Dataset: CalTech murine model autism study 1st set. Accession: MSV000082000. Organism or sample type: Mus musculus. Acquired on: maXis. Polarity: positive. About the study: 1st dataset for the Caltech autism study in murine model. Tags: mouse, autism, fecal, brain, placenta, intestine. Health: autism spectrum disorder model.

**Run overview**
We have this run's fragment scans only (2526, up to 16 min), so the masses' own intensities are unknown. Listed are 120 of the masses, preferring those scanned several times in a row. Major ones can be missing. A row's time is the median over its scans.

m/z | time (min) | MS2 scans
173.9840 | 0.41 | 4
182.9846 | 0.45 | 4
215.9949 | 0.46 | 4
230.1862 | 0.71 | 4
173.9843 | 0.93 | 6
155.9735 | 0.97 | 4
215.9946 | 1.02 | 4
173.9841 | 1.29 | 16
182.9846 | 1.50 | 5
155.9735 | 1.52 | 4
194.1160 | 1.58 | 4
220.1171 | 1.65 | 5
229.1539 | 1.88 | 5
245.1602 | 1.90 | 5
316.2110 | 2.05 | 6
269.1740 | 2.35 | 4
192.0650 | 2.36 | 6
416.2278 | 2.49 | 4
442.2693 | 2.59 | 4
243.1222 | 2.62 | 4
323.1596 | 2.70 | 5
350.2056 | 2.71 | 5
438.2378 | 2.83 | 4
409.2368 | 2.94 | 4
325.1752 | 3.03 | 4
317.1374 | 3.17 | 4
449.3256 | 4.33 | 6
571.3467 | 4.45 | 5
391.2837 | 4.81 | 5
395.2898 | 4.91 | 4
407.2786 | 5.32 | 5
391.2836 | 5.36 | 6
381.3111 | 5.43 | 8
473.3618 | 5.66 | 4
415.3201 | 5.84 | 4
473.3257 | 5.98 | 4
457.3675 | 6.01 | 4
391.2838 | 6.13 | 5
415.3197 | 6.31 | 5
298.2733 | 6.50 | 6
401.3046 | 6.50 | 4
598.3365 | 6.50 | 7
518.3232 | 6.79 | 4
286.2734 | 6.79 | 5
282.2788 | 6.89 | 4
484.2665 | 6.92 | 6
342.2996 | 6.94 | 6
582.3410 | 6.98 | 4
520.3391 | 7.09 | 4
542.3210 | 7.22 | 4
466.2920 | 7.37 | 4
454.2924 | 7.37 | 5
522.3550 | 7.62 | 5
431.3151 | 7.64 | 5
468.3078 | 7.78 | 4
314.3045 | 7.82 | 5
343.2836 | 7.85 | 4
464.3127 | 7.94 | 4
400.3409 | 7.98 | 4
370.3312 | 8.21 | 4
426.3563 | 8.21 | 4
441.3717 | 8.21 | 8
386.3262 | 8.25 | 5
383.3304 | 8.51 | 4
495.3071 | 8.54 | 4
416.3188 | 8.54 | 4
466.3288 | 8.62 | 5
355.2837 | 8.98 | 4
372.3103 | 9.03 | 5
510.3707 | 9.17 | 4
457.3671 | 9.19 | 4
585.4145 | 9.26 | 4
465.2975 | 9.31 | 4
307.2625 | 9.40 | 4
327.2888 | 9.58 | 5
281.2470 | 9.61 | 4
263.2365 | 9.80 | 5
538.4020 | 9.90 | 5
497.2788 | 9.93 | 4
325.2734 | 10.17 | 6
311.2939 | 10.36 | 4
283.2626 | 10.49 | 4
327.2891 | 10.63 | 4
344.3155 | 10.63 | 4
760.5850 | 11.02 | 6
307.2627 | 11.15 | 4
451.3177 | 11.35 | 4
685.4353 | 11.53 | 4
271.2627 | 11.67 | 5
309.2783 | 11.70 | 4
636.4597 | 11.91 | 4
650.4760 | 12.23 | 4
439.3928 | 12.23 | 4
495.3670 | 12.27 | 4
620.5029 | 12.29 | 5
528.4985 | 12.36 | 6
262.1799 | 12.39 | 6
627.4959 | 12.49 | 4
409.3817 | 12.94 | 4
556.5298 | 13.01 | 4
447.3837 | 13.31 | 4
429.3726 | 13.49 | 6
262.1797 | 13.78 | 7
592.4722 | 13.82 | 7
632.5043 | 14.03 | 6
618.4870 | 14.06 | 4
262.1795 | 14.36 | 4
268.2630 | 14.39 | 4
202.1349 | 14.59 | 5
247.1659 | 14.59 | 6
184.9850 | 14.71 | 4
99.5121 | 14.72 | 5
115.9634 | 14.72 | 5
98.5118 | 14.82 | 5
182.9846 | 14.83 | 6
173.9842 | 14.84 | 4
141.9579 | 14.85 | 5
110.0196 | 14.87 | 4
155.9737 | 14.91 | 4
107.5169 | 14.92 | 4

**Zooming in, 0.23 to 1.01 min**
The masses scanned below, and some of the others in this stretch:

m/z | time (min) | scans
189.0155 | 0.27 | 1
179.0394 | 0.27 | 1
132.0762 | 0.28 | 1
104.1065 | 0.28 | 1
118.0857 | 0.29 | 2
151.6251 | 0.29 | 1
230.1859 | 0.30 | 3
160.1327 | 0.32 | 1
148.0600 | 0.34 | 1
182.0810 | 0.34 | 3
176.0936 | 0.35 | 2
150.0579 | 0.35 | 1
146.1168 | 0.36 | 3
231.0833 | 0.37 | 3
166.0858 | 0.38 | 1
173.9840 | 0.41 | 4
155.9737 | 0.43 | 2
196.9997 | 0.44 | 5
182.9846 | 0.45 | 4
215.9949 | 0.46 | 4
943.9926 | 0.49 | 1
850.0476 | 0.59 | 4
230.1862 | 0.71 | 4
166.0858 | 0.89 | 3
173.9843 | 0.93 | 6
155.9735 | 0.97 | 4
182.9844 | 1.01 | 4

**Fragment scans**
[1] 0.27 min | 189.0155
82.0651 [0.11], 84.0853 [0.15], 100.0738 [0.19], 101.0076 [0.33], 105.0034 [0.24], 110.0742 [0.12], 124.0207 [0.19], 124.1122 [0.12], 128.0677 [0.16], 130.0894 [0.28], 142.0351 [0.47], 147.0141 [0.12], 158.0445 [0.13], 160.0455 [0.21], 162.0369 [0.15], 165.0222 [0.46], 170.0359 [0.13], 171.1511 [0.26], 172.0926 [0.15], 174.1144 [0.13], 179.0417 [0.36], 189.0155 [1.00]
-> Formula: undetermined. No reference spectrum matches.

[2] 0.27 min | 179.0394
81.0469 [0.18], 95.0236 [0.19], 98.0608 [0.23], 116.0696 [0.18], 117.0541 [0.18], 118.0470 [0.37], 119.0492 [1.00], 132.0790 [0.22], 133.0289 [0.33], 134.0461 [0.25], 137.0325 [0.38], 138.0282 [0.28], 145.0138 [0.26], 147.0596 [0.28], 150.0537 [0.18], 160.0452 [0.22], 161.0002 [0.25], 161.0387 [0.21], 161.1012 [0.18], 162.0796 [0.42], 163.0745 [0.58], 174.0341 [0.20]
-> Formula: undetermined. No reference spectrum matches.

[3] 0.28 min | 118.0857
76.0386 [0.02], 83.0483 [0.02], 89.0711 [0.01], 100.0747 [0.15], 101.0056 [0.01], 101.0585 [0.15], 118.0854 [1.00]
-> Losses from the precursor: NH3 to 101.0585, H2O to 100.0747, H2O + NH3 to 83.0483, C3H6 to 76.0386. Composition C5H12NO2+; not identified further. Estimated probability 1.00.

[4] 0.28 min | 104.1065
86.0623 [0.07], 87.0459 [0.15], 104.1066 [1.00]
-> Tentative composition C5H14NO+. May be an in-source fragment.

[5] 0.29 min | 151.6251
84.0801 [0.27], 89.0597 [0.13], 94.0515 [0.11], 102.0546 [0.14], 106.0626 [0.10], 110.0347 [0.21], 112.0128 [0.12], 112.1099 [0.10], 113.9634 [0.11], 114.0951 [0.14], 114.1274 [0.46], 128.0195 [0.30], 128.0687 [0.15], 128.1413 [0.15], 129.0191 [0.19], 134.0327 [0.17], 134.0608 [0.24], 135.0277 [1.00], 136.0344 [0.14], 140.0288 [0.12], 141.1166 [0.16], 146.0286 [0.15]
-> Formula: undetermined. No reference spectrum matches.

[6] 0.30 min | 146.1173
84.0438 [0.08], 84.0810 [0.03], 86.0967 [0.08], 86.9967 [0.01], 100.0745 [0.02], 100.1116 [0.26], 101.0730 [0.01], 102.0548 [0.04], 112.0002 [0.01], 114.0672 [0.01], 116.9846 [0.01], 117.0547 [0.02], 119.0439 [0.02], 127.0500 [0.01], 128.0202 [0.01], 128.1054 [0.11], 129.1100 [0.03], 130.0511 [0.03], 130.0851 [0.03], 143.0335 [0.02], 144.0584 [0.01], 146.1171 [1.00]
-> Composition C7H16NO2+; not identified further. Estimated probability 1.00.

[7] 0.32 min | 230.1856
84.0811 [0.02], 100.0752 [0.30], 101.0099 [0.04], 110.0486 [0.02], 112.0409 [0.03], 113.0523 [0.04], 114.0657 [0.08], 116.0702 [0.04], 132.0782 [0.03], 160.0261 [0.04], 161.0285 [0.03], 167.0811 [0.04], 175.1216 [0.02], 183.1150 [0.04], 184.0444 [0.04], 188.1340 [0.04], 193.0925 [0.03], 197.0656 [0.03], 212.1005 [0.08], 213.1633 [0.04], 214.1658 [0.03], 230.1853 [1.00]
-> Tentative composition C11H24N3O2+.

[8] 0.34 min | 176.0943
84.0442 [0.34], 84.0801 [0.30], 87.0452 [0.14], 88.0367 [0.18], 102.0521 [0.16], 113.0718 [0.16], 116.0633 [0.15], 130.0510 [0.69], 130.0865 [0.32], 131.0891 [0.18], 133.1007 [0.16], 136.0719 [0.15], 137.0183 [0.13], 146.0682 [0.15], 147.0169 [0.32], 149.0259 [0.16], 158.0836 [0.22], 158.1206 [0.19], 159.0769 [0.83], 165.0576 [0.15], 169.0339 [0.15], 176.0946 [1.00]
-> Losses from the precursor: H2O to 158.0836. Small ions: 84.0801 C5H10N+. Often a marker: 84.0801 (lysine or pipecolate immonium); isomers are possible. Formula: undetermined. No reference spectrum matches.

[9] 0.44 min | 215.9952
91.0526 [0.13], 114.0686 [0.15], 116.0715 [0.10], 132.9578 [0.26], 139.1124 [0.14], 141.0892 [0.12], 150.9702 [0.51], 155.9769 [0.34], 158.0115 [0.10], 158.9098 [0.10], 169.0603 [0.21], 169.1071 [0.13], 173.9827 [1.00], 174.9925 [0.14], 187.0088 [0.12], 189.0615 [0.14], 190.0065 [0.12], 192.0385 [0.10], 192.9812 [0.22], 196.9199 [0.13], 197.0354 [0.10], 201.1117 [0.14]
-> Reads as inorganic or metal-containing ion. A better scan would help confirm this. Estimated probability 0.78.

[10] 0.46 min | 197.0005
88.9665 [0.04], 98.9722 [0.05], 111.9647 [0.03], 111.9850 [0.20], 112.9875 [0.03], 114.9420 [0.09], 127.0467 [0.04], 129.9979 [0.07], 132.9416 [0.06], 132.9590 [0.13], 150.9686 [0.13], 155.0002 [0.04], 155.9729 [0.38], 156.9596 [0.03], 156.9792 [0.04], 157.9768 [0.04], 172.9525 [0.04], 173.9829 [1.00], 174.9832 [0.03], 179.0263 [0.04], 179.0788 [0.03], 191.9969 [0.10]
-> Reads as inorganic or metal-containing ion. Estimated probability 0.80.

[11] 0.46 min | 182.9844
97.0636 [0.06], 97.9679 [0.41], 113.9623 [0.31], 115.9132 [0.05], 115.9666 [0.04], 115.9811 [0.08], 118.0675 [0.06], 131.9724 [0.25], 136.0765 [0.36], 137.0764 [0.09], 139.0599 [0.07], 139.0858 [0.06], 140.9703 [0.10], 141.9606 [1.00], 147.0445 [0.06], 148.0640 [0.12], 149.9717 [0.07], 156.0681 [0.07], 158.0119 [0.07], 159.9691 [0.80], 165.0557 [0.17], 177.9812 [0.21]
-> Reads as inorganic or metal-containing ion. Estimated probability 0.80.

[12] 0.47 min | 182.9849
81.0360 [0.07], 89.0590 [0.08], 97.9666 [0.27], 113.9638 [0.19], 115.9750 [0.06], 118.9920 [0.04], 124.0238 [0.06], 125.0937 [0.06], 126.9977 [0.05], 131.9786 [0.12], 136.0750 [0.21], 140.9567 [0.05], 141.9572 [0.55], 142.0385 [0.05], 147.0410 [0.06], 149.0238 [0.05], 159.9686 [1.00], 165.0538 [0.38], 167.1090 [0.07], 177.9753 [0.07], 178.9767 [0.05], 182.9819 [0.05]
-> Reads as inorganic or metal-containing ion. Estimated probability 0.80.

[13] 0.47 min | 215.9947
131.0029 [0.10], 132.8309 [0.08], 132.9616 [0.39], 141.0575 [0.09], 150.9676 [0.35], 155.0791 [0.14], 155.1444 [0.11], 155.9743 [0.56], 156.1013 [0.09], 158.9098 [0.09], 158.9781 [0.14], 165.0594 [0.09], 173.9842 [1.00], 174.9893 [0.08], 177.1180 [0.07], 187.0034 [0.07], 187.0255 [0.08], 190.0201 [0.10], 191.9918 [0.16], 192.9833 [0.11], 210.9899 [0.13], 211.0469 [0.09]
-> Reads as inorganic or metal-containing ion. A better scan would help confirm this. Estimated probability 0.78.

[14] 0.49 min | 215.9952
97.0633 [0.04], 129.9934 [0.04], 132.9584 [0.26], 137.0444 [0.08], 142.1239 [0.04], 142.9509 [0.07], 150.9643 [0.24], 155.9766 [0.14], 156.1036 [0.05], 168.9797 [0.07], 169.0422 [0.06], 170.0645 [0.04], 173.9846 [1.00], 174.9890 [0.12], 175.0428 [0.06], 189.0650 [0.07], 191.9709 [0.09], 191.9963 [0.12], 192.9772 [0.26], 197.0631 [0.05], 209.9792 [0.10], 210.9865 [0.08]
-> Reads as inorganic or metal-containing ion. Estimated probability 0.80.

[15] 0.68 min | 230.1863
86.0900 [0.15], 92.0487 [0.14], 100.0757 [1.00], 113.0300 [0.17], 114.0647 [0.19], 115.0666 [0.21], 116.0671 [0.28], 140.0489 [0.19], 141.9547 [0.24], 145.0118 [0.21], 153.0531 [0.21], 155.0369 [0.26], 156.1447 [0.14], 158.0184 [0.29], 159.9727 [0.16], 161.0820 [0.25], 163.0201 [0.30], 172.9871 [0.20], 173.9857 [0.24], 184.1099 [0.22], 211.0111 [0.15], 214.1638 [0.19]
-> Small ions: 100.0757 C5H10NO+. Formula: undetermined. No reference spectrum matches.

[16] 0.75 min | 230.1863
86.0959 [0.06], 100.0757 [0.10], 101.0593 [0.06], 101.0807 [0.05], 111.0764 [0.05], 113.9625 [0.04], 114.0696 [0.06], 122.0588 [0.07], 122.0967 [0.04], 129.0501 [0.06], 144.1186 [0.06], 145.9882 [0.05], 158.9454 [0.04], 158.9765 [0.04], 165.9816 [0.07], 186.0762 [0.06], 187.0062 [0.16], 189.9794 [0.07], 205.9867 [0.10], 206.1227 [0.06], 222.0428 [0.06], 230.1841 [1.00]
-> Small ions: 122.0967 C8H12N+, 100.0757 C5H10NO+, 86.0959 C5H12N+. Often a marker: 86.0959 (leucine or isoleucine immonium); isomers are possible. Formula: undetermined. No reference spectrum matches.

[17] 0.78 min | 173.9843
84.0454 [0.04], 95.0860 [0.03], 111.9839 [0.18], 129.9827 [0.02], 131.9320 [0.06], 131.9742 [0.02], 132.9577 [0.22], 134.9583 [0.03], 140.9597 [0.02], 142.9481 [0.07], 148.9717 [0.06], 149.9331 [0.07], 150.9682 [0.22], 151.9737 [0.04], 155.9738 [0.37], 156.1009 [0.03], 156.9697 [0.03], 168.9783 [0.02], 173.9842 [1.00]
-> Reads as inorganic or metal-containing ion. Estimated probability 0.80.

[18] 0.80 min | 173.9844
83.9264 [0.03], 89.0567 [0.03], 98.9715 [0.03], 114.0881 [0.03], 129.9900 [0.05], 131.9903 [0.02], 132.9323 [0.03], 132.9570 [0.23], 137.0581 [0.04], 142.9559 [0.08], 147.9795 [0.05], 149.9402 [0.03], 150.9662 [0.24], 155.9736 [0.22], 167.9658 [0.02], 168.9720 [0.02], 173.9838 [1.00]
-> Reads as inorganic or metal-containing ion. Estimated probability 0.80.

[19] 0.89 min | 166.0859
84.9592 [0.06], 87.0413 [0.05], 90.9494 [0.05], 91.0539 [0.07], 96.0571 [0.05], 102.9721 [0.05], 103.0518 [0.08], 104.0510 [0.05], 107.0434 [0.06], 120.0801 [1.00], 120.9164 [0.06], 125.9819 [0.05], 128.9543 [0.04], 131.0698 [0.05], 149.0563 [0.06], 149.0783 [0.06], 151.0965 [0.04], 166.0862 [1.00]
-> Composition C9H12NO2+; not identified further. Estimated probability 1.00.

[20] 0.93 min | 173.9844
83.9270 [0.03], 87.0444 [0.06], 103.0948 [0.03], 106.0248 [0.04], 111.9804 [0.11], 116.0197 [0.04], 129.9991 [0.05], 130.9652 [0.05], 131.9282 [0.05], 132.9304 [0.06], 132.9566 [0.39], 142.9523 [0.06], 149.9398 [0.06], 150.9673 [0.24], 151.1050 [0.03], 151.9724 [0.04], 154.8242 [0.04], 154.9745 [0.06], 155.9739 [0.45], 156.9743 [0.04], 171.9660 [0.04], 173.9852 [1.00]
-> Reads as inorganic or metal-containing ion. Estimated probability 0.80.

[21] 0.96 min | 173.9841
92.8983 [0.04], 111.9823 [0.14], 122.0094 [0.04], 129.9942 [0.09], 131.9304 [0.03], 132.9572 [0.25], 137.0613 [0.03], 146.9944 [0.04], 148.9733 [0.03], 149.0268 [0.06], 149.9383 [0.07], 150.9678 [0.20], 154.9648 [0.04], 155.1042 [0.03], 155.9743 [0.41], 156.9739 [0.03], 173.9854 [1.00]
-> Reads as inorganic or metal-containing ion. Estimated probability 0.80.

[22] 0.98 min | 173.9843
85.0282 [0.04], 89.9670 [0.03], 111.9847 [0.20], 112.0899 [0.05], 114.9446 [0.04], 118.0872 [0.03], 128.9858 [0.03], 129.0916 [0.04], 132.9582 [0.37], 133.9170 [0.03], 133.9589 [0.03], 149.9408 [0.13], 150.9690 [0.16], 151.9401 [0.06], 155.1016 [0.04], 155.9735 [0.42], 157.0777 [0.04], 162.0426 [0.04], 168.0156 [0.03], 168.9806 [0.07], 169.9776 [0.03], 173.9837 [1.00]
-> Reads as inorganic or metal-containing ion. Estimated probability 0.80.

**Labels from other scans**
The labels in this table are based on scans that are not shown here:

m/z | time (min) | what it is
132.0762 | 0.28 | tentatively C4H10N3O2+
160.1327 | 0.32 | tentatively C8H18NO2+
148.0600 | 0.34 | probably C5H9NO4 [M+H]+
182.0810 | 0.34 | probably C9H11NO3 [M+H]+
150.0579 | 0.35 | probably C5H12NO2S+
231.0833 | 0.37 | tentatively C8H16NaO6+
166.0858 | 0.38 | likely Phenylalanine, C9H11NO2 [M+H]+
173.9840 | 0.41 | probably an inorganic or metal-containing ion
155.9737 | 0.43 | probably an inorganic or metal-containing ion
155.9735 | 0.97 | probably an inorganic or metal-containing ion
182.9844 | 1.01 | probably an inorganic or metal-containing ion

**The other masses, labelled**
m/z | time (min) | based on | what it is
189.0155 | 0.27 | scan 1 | unknown
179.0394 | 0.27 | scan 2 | unknown
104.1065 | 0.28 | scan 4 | tentatively C5H14NO+
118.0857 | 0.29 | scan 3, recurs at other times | C5H12NO2+ (perhaps background, or a peak's tail)
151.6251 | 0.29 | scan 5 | unknown
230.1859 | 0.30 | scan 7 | tentatively C11H24N3O2+
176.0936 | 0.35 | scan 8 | unknown
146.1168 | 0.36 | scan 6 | C7H16NO2+
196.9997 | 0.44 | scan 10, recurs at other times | probably an inorganic or metal-containing ion (perhaps background, or a peak's tail)
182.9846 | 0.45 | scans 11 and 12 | probably an inorganic or metal-containing ion
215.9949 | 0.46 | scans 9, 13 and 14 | probably an inorganic or metal-containing ion
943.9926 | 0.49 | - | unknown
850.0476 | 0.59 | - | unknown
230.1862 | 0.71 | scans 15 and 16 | unknown
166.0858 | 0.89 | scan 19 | C9H12NO2+
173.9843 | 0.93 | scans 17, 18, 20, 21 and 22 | probably an inorganic or metal-containing ion